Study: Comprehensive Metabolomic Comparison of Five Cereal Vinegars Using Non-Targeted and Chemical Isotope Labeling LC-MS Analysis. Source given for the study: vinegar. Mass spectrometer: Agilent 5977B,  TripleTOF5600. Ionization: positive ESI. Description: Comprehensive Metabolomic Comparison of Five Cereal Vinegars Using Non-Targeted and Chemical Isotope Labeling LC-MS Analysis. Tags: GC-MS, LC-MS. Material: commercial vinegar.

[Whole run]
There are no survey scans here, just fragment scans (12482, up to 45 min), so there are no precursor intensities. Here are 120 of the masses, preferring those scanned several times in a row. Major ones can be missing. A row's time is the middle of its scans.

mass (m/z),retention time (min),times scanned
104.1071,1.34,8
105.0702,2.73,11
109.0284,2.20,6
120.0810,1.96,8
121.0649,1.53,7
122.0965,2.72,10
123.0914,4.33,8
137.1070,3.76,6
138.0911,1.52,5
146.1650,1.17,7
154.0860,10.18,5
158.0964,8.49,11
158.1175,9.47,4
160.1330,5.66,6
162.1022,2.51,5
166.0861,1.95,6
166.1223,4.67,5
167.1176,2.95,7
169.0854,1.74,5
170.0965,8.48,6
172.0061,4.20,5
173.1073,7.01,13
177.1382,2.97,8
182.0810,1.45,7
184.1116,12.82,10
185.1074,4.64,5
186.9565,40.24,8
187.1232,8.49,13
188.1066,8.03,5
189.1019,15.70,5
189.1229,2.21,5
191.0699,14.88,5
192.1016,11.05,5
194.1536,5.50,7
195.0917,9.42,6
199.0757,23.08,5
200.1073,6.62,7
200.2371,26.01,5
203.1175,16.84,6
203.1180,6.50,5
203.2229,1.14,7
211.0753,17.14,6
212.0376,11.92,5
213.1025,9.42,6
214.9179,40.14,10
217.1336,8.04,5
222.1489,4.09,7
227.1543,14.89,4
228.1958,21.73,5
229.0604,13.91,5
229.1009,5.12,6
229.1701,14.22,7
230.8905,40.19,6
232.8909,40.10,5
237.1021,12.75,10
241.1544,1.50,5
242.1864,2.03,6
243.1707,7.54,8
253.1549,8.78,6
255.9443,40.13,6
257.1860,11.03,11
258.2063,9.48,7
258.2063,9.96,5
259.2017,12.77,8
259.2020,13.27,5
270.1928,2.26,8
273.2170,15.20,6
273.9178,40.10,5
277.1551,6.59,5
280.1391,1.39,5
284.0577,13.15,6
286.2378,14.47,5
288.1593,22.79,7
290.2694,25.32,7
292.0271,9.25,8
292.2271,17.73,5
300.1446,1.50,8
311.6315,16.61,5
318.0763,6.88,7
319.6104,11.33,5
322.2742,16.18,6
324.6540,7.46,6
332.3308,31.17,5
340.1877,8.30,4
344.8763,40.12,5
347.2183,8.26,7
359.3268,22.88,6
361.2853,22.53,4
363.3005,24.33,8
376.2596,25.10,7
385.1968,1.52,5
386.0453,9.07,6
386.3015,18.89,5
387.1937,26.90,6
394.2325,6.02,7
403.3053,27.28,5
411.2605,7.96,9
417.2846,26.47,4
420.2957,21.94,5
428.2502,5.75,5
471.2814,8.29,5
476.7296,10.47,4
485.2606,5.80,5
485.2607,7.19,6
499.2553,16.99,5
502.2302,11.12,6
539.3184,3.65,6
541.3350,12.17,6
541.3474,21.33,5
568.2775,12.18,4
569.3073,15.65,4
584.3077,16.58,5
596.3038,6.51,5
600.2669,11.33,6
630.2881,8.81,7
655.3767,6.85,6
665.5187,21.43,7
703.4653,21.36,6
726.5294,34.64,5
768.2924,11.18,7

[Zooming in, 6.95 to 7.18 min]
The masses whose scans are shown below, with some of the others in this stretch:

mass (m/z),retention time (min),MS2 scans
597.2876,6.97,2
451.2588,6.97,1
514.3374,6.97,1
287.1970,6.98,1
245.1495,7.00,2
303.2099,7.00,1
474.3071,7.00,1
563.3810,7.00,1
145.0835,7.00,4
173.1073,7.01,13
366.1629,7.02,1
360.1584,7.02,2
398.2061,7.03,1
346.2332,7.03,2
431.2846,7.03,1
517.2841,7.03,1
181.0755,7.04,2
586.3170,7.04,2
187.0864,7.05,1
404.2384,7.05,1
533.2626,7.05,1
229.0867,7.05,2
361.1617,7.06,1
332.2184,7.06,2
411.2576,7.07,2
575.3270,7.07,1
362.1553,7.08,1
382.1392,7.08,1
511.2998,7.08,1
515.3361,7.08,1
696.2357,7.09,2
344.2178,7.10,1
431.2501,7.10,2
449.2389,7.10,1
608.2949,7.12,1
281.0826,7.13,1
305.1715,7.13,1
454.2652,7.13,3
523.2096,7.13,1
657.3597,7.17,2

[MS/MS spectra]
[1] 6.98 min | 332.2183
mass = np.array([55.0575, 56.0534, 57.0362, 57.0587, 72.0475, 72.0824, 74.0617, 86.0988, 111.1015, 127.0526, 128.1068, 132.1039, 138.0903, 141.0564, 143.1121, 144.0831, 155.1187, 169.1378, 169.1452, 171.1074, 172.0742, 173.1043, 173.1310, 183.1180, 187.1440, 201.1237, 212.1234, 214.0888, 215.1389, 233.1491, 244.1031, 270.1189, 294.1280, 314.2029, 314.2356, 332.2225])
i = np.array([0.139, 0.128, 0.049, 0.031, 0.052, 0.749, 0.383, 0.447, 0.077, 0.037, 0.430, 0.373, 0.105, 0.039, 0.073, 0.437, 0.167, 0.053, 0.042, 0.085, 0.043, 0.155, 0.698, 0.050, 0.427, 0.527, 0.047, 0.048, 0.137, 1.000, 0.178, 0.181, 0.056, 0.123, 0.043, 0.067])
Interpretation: Ion formula probably C15H30N3O5+. This scan alone may not settle the call.

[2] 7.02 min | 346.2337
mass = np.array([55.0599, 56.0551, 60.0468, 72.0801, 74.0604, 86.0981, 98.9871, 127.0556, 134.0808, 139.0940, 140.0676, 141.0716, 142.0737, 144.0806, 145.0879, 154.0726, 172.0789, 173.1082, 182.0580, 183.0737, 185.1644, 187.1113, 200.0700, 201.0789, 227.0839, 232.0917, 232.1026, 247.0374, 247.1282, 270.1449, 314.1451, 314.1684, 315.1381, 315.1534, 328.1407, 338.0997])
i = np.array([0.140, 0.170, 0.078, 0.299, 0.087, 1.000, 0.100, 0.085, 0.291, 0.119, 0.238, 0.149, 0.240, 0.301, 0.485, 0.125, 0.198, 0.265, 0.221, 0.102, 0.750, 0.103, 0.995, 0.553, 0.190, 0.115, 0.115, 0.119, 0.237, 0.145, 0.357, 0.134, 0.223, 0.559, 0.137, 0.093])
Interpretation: Ion formula probably C16H32N3O5+. Another ion of the same compound would help confirm this.

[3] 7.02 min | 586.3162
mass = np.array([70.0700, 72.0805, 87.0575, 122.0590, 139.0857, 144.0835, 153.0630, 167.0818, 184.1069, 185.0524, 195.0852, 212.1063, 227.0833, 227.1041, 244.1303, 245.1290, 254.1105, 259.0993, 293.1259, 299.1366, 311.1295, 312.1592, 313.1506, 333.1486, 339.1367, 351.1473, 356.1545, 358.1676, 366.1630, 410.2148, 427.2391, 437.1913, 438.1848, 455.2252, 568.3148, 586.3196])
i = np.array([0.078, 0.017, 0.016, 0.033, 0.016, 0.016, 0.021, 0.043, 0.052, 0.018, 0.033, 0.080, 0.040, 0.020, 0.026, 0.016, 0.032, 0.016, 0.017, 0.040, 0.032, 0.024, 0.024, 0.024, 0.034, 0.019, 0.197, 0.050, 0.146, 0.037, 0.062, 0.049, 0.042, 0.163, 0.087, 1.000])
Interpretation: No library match. Formula: undetermined. Low-mass fragments fit 72.0805 C4H10N+.

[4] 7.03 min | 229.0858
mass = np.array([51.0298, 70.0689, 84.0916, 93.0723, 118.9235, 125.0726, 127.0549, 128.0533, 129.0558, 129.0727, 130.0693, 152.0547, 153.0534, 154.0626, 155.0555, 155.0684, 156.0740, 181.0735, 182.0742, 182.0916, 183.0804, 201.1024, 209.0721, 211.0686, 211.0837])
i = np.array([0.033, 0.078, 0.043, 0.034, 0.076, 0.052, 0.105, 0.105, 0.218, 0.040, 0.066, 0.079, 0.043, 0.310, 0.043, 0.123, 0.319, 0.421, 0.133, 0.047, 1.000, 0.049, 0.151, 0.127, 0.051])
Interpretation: Likely formula C14H12O3 ([M+H]+, ion C14H13O3+). Confidence 0.84.
Annotated peaks: 127.0549 = C10H7+ | 129.0558 = C6H9O3+ | 154.0626 = C8H10O3+• | 183.0804 = C13H11O+ (loss of CH2O2)

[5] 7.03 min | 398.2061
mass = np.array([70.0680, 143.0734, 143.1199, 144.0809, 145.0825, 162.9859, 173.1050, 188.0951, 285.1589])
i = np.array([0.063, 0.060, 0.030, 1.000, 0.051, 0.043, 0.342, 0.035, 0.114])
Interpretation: Ion formula probably C22H28N3O4+. Confidence 0.57.
Annotated peaks: 144.0809 = C10H10N+ | 285.1589 = C17H21N2O2+

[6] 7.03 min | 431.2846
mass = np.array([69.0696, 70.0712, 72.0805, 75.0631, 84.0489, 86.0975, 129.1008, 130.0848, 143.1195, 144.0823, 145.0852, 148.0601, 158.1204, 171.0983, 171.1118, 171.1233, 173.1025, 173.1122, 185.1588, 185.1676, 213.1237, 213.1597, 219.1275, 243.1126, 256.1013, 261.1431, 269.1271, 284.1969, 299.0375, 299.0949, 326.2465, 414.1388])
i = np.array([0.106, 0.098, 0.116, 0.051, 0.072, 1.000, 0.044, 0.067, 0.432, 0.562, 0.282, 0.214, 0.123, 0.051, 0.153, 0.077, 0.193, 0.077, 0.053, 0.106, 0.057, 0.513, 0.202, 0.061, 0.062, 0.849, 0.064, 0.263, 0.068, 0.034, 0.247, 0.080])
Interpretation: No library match. Formula: undetermined. Low-mass fragments fit 144.0823 C10H10N+, 86.0975 C5H12N+, 72.0805 C4H10N+, 69.0696 C5H9+.

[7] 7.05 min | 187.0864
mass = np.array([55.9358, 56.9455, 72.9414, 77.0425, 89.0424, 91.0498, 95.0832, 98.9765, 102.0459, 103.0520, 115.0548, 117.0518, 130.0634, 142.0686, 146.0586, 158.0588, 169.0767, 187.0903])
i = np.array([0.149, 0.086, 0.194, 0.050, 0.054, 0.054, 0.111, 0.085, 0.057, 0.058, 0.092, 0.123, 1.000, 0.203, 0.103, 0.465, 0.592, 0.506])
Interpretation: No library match. Formula: undetermined. Precursor loses H2O to 169.0767. Low-mass fragments fit 115.0548 C9H7+.

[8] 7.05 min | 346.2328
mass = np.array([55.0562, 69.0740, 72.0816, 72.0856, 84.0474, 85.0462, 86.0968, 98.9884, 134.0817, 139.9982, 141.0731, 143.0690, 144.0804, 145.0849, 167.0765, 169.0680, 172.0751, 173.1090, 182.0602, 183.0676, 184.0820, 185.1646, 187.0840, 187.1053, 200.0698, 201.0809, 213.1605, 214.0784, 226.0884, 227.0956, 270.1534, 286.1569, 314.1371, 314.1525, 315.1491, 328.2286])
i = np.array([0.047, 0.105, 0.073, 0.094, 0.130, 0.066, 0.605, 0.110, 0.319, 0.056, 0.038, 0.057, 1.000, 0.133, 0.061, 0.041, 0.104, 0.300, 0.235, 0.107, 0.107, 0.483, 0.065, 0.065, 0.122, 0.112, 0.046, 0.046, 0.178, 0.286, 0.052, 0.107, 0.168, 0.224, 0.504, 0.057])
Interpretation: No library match. Formula: undetermined. Low-mass fragments fit 134.0817 C5H12NO3+, 86.0968 C5H12N+, 72.0816 C4H10N+.

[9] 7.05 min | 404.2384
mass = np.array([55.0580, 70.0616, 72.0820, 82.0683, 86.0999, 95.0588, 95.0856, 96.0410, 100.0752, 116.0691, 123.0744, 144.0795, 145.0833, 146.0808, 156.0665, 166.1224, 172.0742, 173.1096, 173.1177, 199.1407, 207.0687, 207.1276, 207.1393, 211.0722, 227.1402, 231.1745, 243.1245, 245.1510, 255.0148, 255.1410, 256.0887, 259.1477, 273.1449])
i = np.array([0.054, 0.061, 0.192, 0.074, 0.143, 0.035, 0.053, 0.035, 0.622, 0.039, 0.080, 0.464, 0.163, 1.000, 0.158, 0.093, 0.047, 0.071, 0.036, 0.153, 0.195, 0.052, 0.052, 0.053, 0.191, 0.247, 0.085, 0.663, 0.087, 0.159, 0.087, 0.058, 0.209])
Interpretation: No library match. Formula: undetermined. Low-mass fragments fit 156.0665 C7H10NO3+, 146.0808 C6H12NO3+, 95.0856 C7H11+, 72.0820 C4H10N+.

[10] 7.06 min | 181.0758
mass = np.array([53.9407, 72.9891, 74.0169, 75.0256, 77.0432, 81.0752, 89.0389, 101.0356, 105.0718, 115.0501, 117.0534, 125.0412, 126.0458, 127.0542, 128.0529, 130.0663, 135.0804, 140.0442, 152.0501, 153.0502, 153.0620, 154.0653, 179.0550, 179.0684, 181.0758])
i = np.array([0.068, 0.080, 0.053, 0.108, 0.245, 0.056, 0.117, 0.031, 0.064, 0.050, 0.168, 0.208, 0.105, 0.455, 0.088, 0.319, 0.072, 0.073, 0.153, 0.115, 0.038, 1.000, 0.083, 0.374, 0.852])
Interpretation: Likely formula C12H8N2 ([M+H]+, ion C12H9N2+). This scan alone may not settle the call. Confidence 0.90.
Annotated peaks: 89.0389 = C7H5+ (loss of C5H4N2) | 126.0458 = C10H6+• | 127.0542 = C10H7+ (loss of C2H2N2) | 152.0501 = C11H6N+ (loss of CH3N) | 154.0653 = C11H8N+ (loss of HCN)

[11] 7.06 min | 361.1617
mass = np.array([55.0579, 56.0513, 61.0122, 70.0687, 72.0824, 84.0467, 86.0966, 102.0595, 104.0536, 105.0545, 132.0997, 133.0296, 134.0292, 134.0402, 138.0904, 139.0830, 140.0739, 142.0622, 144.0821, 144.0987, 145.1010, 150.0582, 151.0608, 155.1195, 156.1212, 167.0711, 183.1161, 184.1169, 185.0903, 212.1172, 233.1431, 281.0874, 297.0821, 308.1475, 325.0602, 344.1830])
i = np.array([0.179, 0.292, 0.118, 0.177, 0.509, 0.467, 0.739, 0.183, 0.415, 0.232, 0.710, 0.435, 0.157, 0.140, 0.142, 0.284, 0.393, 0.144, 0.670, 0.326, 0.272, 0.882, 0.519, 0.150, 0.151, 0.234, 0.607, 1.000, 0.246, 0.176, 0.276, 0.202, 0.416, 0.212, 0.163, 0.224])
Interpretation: Ion formula C15H26N3O5S+; adduct and structure open. The selected precursor is its M+1 isotope peak. Confidence 0.93.

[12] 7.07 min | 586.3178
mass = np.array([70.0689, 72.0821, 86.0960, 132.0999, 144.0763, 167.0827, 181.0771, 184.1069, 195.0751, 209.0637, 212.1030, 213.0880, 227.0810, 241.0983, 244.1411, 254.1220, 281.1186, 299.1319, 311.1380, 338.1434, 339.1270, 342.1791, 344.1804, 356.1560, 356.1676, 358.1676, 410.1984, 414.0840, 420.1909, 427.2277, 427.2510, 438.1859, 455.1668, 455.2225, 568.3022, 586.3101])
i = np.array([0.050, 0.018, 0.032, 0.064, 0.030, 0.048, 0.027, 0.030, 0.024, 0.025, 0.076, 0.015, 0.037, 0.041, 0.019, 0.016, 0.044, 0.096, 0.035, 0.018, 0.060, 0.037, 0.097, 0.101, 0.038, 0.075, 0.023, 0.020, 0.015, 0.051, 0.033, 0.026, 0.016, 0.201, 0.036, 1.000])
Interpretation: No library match. Formula: undetermined. Low-mass fragments fit 144.0763 C5H10N3O2+, 86.0960 C5H12N+, 72.0821 C4H10N+.

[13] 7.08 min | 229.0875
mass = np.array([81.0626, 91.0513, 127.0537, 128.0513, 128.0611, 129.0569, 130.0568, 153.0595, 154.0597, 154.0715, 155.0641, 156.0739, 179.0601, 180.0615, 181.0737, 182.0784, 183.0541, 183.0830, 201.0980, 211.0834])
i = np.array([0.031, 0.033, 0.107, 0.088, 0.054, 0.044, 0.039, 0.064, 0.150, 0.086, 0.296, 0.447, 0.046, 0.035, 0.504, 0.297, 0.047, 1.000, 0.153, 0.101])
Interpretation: Ion formula C14H13O3+; adduct and structure open. This scan alone may not settle the call. Some main peaks are unassigned, so the spectrum may be mixed.

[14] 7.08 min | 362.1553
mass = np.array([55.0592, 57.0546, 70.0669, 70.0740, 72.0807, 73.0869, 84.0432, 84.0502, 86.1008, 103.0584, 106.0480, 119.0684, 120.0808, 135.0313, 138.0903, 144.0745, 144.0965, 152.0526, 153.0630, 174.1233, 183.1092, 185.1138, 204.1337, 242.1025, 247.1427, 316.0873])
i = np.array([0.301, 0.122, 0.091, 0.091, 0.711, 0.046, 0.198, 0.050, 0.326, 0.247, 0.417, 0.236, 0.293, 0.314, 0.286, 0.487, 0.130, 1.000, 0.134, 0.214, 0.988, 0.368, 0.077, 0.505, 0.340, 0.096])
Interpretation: Ion formula probably C15H26N3O5S+. The selected precursor is its M+2 isotope peak. Confidence 0.71.

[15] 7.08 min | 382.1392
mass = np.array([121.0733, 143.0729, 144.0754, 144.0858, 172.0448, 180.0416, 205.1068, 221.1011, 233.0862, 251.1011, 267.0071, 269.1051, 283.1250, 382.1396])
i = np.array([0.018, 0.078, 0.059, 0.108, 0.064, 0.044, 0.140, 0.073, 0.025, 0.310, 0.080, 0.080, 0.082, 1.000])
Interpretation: Ion formula C15H25N3NaO5S+; adduct and structure open. Another ion of the same compound would help confirm this. Confidence 0.93.
Annotated peaks: 121.0733 = C5H10N2Na+ | 143.0729 = C10H9N+• | 144.0754 = C3H11N3NaO2+ | 205.1068 = C9H17O5+ | 233.0862 = C10H17O4S+ | 251.1011 = C10H16N2NaO4+ | 267.0071 = C8H8N2NaO5S+ | 283.1250 = C14H21NO3S+• | 382.1396 = precursor

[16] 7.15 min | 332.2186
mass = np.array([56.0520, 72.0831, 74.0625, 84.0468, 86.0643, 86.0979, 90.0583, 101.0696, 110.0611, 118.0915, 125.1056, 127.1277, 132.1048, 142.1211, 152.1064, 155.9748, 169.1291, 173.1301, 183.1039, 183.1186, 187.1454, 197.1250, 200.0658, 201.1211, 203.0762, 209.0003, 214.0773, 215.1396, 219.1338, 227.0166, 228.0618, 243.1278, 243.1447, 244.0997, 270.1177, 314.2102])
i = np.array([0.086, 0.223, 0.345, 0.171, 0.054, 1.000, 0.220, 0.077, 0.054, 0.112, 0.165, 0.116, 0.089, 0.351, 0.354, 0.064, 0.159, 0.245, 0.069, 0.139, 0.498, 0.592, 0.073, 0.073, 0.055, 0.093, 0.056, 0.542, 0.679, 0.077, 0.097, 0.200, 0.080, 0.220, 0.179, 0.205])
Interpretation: Ion formula C15H30N3O5+; adduct and structure open. This scan alone may not settle the call.

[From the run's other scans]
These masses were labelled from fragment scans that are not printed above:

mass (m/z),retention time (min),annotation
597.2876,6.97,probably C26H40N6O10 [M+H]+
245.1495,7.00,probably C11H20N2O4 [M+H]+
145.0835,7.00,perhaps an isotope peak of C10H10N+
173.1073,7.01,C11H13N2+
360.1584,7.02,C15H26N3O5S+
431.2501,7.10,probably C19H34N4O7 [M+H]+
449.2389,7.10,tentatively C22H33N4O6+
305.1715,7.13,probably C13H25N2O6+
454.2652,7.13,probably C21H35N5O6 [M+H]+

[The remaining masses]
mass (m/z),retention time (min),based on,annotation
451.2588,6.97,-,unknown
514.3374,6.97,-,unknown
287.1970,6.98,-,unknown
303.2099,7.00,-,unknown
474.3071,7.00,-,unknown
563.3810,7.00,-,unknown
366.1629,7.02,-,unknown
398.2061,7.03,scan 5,tentatively C22H28N3O4+
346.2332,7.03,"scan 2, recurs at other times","tentatively C16H32N3O5+ (perhaps background, or a peak's tail)"
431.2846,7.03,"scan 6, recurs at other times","unknown (perhaps background, or a peak's tail)"
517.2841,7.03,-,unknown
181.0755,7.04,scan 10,probably C12H8N2 [M+H]+
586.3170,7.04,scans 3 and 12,unknown
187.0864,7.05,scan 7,unknown
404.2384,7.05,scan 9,unknown
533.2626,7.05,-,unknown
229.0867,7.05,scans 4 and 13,probably C14H12O3 [M+H]+
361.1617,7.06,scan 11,perhaps an isotope peak of C15H26N3O5S+
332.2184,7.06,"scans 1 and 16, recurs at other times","tentatively C15H30N3O5+ (perhaps background, or a peak's tail)"
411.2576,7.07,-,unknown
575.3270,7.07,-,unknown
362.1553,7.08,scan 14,perhaps an isotope peak of C15H26N3O5S+
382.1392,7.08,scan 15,probably C15H25N3NaO5S+
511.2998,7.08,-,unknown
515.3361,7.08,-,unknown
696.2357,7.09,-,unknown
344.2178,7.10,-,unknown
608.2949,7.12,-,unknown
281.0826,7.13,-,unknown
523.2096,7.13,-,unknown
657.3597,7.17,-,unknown